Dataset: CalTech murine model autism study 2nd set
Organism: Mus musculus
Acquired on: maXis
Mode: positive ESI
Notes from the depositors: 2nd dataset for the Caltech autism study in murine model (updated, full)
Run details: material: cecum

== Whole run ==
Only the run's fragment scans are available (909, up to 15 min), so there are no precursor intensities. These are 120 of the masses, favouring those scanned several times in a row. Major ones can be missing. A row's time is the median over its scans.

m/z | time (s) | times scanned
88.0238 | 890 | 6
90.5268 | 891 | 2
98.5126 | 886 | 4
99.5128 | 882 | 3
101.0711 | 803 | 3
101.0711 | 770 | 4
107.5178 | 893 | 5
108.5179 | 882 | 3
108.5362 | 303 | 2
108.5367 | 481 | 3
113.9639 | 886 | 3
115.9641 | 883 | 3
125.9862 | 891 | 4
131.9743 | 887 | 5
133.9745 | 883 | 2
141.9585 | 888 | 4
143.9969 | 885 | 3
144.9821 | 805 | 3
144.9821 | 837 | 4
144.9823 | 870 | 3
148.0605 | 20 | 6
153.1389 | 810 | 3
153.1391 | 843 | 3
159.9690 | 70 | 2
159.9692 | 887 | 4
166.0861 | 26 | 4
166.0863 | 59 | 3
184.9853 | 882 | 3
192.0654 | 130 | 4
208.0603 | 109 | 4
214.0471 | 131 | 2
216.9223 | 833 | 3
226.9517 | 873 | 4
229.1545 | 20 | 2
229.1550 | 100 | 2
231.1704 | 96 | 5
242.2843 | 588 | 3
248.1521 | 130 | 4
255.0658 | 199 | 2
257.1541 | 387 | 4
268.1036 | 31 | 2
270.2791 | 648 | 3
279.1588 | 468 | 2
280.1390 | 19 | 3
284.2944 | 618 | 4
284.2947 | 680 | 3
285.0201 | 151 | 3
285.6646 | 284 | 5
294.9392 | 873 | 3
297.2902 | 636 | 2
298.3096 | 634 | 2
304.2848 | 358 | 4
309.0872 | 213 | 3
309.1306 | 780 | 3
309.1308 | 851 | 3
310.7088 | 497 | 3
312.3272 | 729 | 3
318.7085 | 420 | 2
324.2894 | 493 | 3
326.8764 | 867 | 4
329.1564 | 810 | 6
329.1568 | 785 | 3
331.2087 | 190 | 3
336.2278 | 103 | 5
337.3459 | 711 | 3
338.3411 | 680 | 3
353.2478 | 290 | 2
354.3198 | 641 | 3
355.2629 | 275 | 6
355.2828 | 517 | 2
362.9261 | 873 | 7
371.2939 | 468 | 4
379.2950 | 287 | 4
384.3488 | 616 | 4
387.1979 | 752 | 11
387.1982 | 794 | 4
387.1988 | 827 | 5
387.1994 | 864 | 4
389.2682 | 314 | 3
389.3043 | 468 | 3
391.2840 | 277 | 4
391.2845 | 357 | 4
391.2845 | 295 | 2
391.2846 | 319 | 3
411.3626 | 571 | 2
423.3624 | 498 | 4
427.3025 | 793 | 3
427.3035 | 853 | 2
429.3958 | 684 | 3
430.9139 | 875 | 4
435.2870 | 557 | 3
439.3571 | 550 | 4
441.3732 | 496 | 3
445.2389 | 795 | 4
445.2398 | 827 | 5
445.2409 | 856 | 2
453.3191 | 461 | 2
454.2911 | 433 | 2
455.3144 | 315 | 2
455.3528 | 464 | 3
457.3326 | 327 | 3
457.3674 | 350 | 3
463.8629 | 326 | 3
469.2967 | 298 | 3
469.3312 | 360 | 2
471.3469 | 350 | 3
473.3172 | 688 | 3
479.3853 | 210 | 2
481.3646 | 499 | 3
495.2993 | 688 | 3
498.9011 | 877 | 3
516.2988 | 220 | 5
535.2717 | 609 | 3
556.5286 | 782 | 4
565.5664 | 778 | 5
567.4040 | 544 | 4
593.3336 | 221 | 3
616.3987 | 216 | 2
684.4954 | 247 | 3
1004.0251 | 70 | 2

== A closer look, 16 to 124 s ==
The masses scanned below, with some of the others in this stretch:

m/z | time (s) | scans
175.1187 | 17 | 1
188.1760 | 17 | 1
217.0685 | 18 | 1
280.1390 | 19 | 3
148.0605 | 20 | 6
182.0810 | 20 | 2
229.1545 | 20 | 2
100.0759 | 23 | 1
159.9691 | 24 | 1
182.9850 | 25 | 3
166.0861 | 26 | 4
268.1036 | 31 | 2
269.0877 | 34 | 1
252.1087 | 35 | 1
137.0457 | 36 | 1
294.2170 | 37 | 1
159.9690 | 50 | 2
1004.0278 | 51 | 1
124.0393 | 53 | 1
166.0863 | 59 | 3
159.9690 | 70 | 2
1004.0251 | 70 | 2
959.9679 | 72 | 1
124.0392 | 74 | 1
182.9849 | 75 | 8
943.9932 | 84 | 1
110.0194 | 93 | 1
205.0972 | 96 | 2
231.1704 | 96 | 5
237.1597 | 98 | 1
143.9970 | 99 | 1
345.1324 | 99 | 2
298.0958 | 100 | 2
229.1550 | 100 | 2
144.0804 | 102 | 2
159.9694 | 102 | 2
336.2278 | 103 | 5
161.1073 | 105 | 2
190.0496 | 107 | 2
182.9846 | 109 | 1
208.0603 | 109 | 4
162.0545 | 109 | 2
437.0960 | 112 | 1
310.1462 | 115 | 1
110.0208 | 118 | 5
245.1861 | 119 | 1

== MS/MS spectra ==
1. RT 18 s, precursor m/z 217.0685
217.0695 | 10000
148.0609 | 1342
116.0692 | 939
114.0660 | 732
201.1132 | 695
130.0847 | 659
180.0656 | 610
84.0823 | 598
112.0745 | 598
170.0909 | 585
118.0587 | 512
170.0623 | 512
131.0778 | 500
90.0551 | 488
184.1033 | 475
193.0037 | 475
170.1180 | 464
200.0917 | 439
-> Not annotated.

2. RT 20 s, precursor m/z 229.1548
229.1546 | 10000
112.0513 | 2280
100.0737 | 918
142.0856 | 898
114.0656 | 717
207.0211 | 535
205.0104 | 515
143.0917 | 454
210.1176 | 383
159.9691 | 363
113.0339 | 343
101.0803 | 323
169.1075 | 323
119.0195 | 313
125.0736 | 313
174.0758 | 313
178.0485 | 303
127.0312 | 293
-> Best ion formula, uncertain: C11H21N2O3+. A better scan would help confirm this.

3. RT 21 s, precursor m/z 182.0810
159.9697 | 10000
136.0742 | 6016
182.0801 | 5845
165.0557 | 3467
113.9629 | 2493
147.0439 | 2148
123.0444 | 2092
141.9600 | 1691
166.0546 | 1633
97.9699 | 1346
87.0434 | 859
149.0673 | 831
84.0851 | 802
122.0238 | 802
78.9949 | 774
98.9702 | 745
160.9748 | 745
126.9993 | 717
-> The ion is C9H12NO3+.

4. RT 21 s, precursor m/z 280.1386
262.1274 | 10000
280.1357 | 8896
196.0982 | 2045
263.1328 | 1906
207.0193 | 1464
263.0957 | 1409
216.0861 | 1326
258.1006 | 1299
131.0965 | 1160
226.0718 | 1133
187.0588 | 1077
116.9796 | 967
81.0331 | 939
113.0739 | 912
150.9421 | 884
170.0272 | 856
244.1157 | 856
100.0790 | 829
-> Mass differences fit H2O to 262.1274. Ranked ion formulas (unconfirmed): C11H22NO7+ 0.69; C15H22NO2S+ 0.26. Top candidate: [M+H]+ of C11H21NO7. Assuming C11H22NO7+: assigned product ions: 262.1274 C11H20NO6+, 216.0861 C9H14NO5+, 196.0982 C10H14NO3+, 81.0331 C5H5O+.

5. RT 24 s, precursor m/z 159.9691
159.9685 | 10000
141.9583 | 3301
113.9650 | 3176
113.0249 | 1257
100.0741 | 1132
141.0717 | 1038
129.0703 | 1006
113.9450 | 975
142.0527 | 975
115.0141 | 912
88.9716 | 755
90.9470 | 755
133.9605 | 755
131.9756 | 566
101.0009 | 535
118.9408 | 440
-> Mass differences fit H2O to 141.9583.

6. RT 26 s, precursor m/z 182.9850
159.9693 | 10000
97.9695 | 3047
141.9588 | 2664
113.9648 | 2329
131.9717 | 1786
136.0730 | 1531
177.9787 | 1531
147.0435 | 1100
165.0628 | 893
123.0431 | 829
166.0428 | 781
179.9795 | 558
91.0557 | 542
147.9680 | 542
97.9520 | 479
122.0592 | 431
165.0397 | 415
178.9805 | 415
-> Likely inorganic or metal-containing ion.

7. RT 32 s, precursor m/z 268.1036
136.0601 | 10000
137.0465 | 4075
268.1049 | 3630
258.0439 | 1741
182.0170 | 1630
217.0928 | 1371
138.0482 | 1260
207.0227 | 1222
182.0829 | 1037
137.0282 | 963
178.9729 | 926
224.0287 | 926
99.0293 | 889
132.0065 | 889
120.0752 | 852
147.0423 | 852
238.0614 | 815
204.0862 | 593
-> Tentatively Adenosine, Nc1ncnc2c1ncn2C1OC(CO)C(O)C1O or a related isomer (C10H13N5O4, [M+H]+).
Peak formulas, by exact mass:
m/z 268.1049 precursor
m/z 137.0465 C5H5N4O+
m/z 136.0601 C4H10NO4+
Ranked candidates for C10H13N5O4 [M+H]+:
Adenosine, Nc1ncnc2c1ncn2C1OC(CO)C(O)C1O: 0.21
none of these: 0.79

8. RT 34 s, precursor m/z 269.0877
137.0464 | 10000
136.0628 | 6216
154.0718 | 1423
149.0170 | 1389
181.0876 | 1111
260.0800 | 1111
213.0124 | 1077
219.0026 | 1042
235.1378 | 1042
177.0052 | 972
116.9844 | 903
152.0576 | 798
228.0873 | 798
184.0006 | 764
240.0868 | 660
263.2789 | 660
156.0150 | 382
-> [M+H]+ of C10H12N4O5; best candidate, uncertain: Inosine, O=c1nc[nH]c2c1ncn2C1OC(CO)C(O)C1O.
Peak formulas, by exact mass:
m/z 137.0464 C5H5N4O+
m/z 136.0628 C7H8N2O+•
Ranked candidates for C10H12N4O5 [M+H]+:
Inosine, O=c1nc[nH]c2c1ncn2C1OC(CO)C(O)C1O: 0.64
Allopurinol riboside, OCC1OC(n2ncc3c(O)ncnc32)C(O)C1O: 0.15
none of these: 0.21

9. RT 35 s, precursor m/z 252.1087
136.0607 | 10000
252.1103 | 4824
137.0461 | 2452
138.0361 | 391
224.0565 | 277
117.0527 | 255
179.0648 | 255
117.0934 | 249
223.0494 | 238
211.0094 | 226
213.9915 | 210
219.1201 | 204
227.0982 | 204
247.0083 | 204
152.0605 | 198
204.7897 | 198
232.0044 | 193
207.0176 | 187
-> The ion is C10H14N5O3+. A better scan would help confirm this.

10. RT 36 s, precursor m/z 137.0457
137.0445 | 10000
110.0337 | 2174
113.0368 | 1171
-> The ion is C5H5N4O+. A better scan would help confirm this.

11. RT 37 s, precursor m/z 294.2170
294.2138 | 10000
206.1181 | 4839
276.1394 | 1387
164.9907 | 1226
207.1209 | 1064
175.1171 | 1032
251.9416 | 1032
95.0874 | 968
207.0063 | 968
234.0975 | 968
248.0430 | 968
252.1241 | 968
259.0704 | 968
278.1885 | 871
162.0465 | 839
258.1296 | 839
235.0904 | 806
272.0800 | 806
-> Ranked ion formulas (unconfirmed): C16H28N3O2+ 0.24.

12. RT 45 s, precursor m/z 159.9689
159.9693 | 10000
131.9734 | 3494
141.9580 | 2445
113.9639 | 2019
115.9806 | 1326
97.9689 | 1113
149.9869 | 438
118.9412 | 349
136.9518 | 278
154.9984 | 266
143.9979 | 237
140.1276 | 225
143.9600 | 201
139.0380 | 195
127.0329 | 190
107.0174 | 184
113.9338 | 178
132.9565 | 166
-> Likely inorganic or metal-containing ion.

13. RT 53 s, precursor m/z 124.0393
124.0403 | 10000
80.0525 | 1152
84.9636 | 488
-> Best ion formula, uncertain: C6H6NO2+. A better scan would help confirm this.

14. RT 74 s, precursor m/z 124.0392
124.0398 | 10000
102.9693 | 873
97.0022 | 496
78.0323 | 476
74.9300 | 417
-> Best ion formula, uncertain: C6H6NO2+.

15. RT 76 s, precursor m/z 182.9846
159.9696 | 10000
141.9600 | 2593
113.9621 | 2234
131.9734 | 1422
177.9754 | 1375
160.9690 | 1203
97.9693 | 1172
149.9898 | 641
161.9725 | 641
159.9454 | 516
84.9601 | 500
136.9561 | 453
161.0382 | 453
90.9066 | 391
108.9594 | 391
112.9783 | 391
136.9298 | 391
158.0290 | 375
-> Likely inorganic or metal-containing ion.

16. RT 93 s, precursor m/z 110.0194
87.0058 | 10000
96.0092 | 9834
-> Likely inorganic or metal-containing ion. A better scan would help confirm this.

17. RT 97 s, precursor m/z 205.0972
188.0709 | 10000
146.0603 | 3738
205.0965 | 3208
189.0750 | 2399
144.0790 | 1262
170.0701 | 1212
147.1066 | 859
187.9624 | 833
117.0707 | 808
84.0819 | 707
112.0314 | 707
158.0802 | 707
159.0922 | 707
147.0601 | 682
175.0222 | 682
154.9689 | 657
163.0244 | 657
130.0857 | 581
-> C11H13N2O2+; most likely C11H12N2O2 as [M+H]+. No structure assigned.
Peak formulas, by exact mass:
m/z 205.0965 precursor
m/z 188.0709 C11H10NO2+
m/z 159.0922 C10H11N2+
m/z 146.0603 C9H8NO+
m/z 117.0707 C9H9+
m/z 84.0819 C5H10N+
Ranked candidates for C11H12N2O2 [M+H]+:
Tryptophan, NC(Cc1c[nH]c2ccccc12)C(=O)O: 0.43
2-(1H-indol-3-ylmethylamino)acetic acid, O=C(O)CNCc1c[nH]c2ccccc12: 0.03
none of these: 0.54

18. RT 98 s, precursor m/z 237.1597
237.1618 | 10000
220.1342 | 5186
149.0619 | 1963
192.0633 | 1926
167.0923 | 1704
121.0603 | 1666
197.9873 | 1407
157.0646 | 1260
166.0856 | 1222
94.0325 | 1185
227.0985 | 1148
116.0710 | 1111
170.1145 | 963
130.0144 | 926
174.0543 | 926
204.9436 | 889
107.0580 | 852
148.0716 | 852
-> C13H21N2O2+; most likely C13H20N2O2 as [M+H]+. No structure assigned.

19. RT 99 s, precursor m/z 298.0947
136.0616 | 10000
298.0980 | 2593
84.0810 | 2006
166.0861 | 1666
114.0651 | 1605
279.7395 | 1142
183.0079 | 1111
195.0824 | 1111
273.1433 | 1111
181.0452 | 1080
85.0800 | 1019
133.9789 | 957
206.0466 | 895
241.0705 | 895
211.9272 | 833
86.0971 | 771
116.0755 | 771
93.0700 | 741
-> [M+H]+ of C11H15N5O3S; best candidate, uncertain: 5'-methylthioadenosine, CSCC1OC(n2cnc3c(N)ncnc32)C(O)C1O. A better scan would help confirm this.
Peak formulas, by exact mass:
m/z 298.0980 precursor
m/z 195.0824 C9H13N3S+•
m/z 166.0861 C9H12NO2+
m/z 136.0616 C5H6N5+
m/z 114.0651 C4H8N3O+
m/z 93.0700 C7H9+
m/z 86.0971 C5H12N+
m/z 84.0810 C5H10N+
Ranked candidates for C11H15N5O3S [M+H]+:
5'-methylthioadenosine, CSCC1OC(n2cnc3c(N)ncnc32)C(O)C1O: 0.56
none of these: 0.44

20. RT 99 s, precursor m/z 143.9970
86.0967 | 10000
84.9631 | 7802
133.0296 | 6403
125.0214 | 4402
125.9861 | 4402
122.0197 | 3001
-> Likely inorganic or metal-containing ion. A better scan would help confirm this.

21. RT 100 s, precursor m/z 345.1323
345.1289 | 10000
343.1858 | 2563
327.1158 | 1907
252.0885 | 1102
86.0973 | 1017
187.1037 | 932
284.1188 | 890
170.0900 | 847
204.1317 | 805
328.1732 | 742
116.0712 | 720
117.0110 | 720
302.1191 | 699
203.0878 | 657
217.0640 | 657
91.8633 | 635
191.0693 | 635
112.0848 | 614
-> Low-mass fragments fit 116.0712 C5H10NO2+, 86.0973 C5H12N+. Possible markers: 86.0973 (leucine or isoleucine immonium).

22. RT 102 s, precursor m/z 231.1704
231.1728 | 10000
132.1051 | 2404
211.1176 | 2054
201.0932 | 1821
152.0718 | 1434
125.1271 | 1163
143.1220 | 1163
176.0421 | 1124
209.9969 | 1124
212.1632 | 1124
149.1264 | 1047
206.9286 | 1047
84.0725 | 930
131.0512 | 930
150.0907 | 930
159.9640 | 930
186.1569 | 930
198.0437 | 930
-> Best ion formula, uncertain: C11H23N2O3+. A better scan would help confirm this. Some main peaks are unassigned, so the spectrum may be mixed.

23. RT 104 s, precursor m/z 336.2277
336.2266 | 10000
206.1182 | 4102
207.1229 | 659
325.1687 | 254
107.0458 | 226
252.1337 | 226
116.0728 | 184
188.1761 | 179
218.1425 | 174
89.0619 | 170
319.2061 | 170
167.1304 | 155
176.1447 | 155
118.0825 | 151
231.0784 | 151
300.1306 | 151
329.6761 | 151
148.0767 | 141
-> C18H30N3O3+; most likely C18H29N3O3 as [M+H]+. No structure assigned. Likely class: Phenols. A better scan would help confirm this.
Peak formulas, by exact mass:
m/z 336.2266 precursor
m/z 252.1337 C12H18N3O3+
m/z 206.1182 C12H16NO2+
m/z 188.1761 C9H22N3O+
m/z 107.0458 C2H7N2O3+
Ranked candidates for C18H29N3O3 [M+H]+:
CC(=O)NCCCCNCCCNC(=O)CCc1ccc(O)cc1 (in silico): 0.18
none of these: 0.82

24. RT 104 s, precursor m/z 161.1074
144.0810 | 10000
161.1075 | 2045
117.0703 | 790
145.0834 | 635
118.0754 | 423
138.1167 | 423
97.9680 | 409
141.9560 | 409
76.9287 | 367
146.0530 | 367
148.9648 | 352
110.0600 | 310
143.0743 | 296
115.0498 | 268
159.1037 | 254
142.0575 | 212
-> [M+H]+ of C10H12N2; best candidate, uncertain: Tryptamine, NCCc1c[nH]c2ccccc12. A better scan would help confirm this.
Peak formulas, by exact mass:
m/z 144.0810 C10H10N+
m/z 117.0703 C9H9+
Ranked candidates for C10H12N2 [M+H]+:
Tryptamine, NCCc1c[nH]c2ccccc12: 0.61
none of these: 0.39

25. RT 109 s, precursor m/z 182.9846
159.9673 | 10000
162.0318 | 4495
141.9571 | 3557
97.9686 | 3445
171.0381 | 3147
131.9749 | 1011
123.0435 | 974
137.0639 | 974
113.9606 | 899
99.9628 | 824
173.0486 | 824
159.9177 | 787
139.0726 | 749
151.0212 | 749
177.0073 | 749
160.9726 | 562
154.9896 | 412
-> Likely inorganic or metal-containing ion. A better scan would help confirm this.

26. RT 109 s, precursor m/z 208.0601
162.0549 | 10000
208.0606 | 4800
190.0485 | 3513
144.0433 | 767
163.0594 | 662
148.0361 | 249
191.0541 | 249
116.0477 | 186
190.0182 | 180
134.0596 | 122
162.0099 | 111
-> C10H10NO4+; most likely C10H9NO4 as [M+H]+. No structure assigned. A better scan would help confirm this.
Peak formulas, by exact mass:
m/z 208.0606 precursor
m/z 162.0549 C9H8NO2+

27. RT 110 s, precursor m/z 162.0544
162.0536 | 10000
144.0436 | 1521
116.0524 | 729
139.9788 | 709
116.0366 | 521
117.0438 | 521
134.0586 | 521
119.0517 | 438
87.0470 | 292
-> Mass differences fit H2O to 144.0436, CO to 134.0586.

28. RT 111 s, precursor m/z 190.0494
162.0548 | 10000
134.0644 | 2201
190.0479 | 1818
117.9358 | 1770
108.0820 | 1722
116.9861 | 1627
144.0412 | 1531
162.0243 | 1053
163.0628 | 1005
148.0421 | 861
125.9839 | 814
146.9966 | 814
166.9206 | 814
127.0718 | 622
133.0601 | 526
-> C10H8NO3+; most likely C10H7NO3 as [M+H]+. No structure assigned.

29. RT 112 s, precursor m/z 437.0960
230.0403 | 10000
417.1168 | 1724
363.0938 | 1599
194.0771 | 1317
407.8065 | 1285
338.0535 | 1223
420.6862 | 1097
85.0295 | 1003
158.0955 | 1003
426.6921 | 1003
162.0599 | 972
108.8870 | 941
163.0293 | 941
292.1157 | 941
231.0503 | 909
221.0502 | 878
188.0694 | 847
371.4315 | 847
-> Elutes with scan 26, and the two masses fit one molecule, C10H9NO4, as [M+H]+ there and [2M+Na]+ here. So this ion is probably C20H18N2NaO8+.
Peak formulas, by exact mass:
m/z 363.0938 C18H16N2NaO5+
m/z 231.0503 C9H11O7+
m/z 188.0694 C9H11NNaO2+
m/z 85.0295 C4H5O2+

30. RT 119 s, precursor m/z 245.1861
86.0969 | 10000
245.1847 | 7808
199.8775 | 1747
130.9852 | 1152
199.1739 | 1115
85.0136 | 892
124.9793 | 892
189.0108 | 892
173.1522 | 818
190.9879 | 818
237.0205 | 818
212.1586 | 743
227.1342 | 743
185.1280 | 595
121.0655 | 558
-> C12H25N2O3+; most likely C12H24N2O3 as [M+H]+. No structure assigned. A better scan would help confirm this.
Peak formulas, by exact mass:
m/z 245.1847 precursor
m/z 185.1280 C9H17N2O2+
m/z 121.0655 C8H9O+
m/z 86.0969 C5H12N+
Ranked candidates for C12H24N2O3 [M+H]+:
Leucylleucine, CC(C)CC(N)C(=O)NC(CC(C)C)C(=O)O: 0.18
H-Leu-Ile-OH, CCC(C)C(NC(=O)C(N)CC(C)C)C(=O)O: 0.07
H-Ile-Leu-OH, CCC(C)C(N)C(=O)NC(CC(C)C)C(=O)O: 0.04
none of these: 0.71

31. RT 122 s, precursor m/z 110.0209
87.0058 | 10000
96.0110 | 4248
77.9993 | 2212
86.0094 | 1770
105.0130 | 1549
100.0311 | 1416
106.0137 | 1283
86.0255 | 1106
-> Likely inorganic or metal-containing ion.

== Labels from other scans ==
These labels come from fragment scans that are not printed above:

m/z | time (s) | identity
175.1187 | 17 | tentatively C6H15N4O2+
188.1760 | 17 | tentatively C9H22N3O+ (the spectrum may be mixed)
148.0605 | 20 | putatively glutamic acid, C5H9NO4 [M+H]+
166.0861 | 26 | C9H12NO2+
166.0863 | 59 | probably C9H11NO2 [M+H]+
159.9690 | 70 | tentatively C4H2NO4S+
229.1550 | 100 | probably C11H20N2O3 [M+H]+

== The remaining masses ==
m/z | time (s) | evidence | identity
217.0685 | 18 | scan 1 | unknown
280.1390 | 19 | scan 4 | unknown
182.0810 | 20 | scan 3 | probably C9H12NO3+
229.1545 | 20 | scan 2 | tentatively C11H21N2O3+
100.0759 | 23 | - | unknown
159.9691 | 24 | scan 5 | unknown
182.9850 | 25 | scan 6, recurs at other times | probably an inorganic or metal-containing ion (perhaps background, or a peak's tail)
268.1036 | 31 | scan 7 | tentatively Adenosine or an isomer, C10H13N5O4 [M+H]+
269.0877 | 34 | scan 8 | tentatively Inosine, C10H12N4O5 [M+H]+
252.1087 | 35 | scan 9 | probably C10H14N5O3+
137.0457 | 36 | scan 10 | probably C5H5N4O+
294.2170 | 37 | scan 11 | unknown
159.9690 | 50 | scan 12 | probably an inorganic or metal-containing ion
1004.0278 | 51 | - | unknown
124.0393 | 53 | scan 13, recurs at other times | tentatively C6H6NO2+ (perhaps background, or a peak's tail)
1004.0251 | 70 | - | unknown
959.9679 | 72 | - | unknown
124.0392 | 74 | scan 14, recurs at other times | tentatively C6H6NO2+ (perhaps background, or a peak's tail)
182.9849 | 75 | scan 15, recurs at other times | probably an inorganic or metal-containing ion (perhaps background, or a peak's tail)
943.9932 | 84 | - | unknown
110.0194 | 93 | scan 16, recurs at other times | probably an inorganic or metal-containing ion (perhaps background, or a peak's tail)
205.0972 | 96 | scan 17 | probably C11H12N2O2 [M+H]+
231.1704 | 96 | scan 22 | tentatively C11H23N2O3+ (the spectrum may be mixed)
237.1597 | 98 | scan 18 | probably C13H20N2O2 [M+H]+
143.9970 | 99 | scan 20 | probably an inorganic or metal-containing ion
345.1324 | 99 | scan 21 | unknown
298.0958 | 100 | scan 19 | tentatively 5'-methylthioadenosine, C11H15N5O3S [M+H]+
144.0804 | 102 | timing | probably [M+H-NH3]+ of the molecule that gives 161.1073 (tentatively Tryptamine)
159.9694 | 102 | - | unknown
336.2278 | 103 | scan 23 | probably C18H29N3O3 [M+H]+
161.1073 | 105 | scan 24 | tentatively Tryptamine, C10H12N2 [M+H]+
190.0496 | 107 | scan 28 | probably C10H7NO3 [M+H]+
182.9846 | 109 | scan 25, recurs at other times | probably an inorganic or metal-containing ion (perhaps background, or a peak's tail)
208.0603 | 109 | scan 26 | probably C10H9NO4 [M+H]+
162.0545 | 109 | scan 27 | unknown
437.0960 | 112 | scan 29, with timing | probably [2M+Na]+ of the molecule that gives 208.0603 (C10H9NO4)
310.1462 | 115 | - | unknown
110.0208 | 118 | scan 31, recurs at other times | probably an inorganic or metal-containing ion (perhaps background, or a peak's tail)
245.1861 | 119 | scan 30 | probably C12H24N2O3 [M+H]+

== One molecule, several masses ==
- At 105 s, 2 masses probably come from one molecule, tentatively Tryptamine (C10H12N2): 161.1073 [M+H]+ and 144.0804 [M+H-NH3]+.
- At 109 s, 2 masses probably come from one molecule, C10H9NO4: 208.0603 [M+H]+ and 437.0960 [2M+Na]+.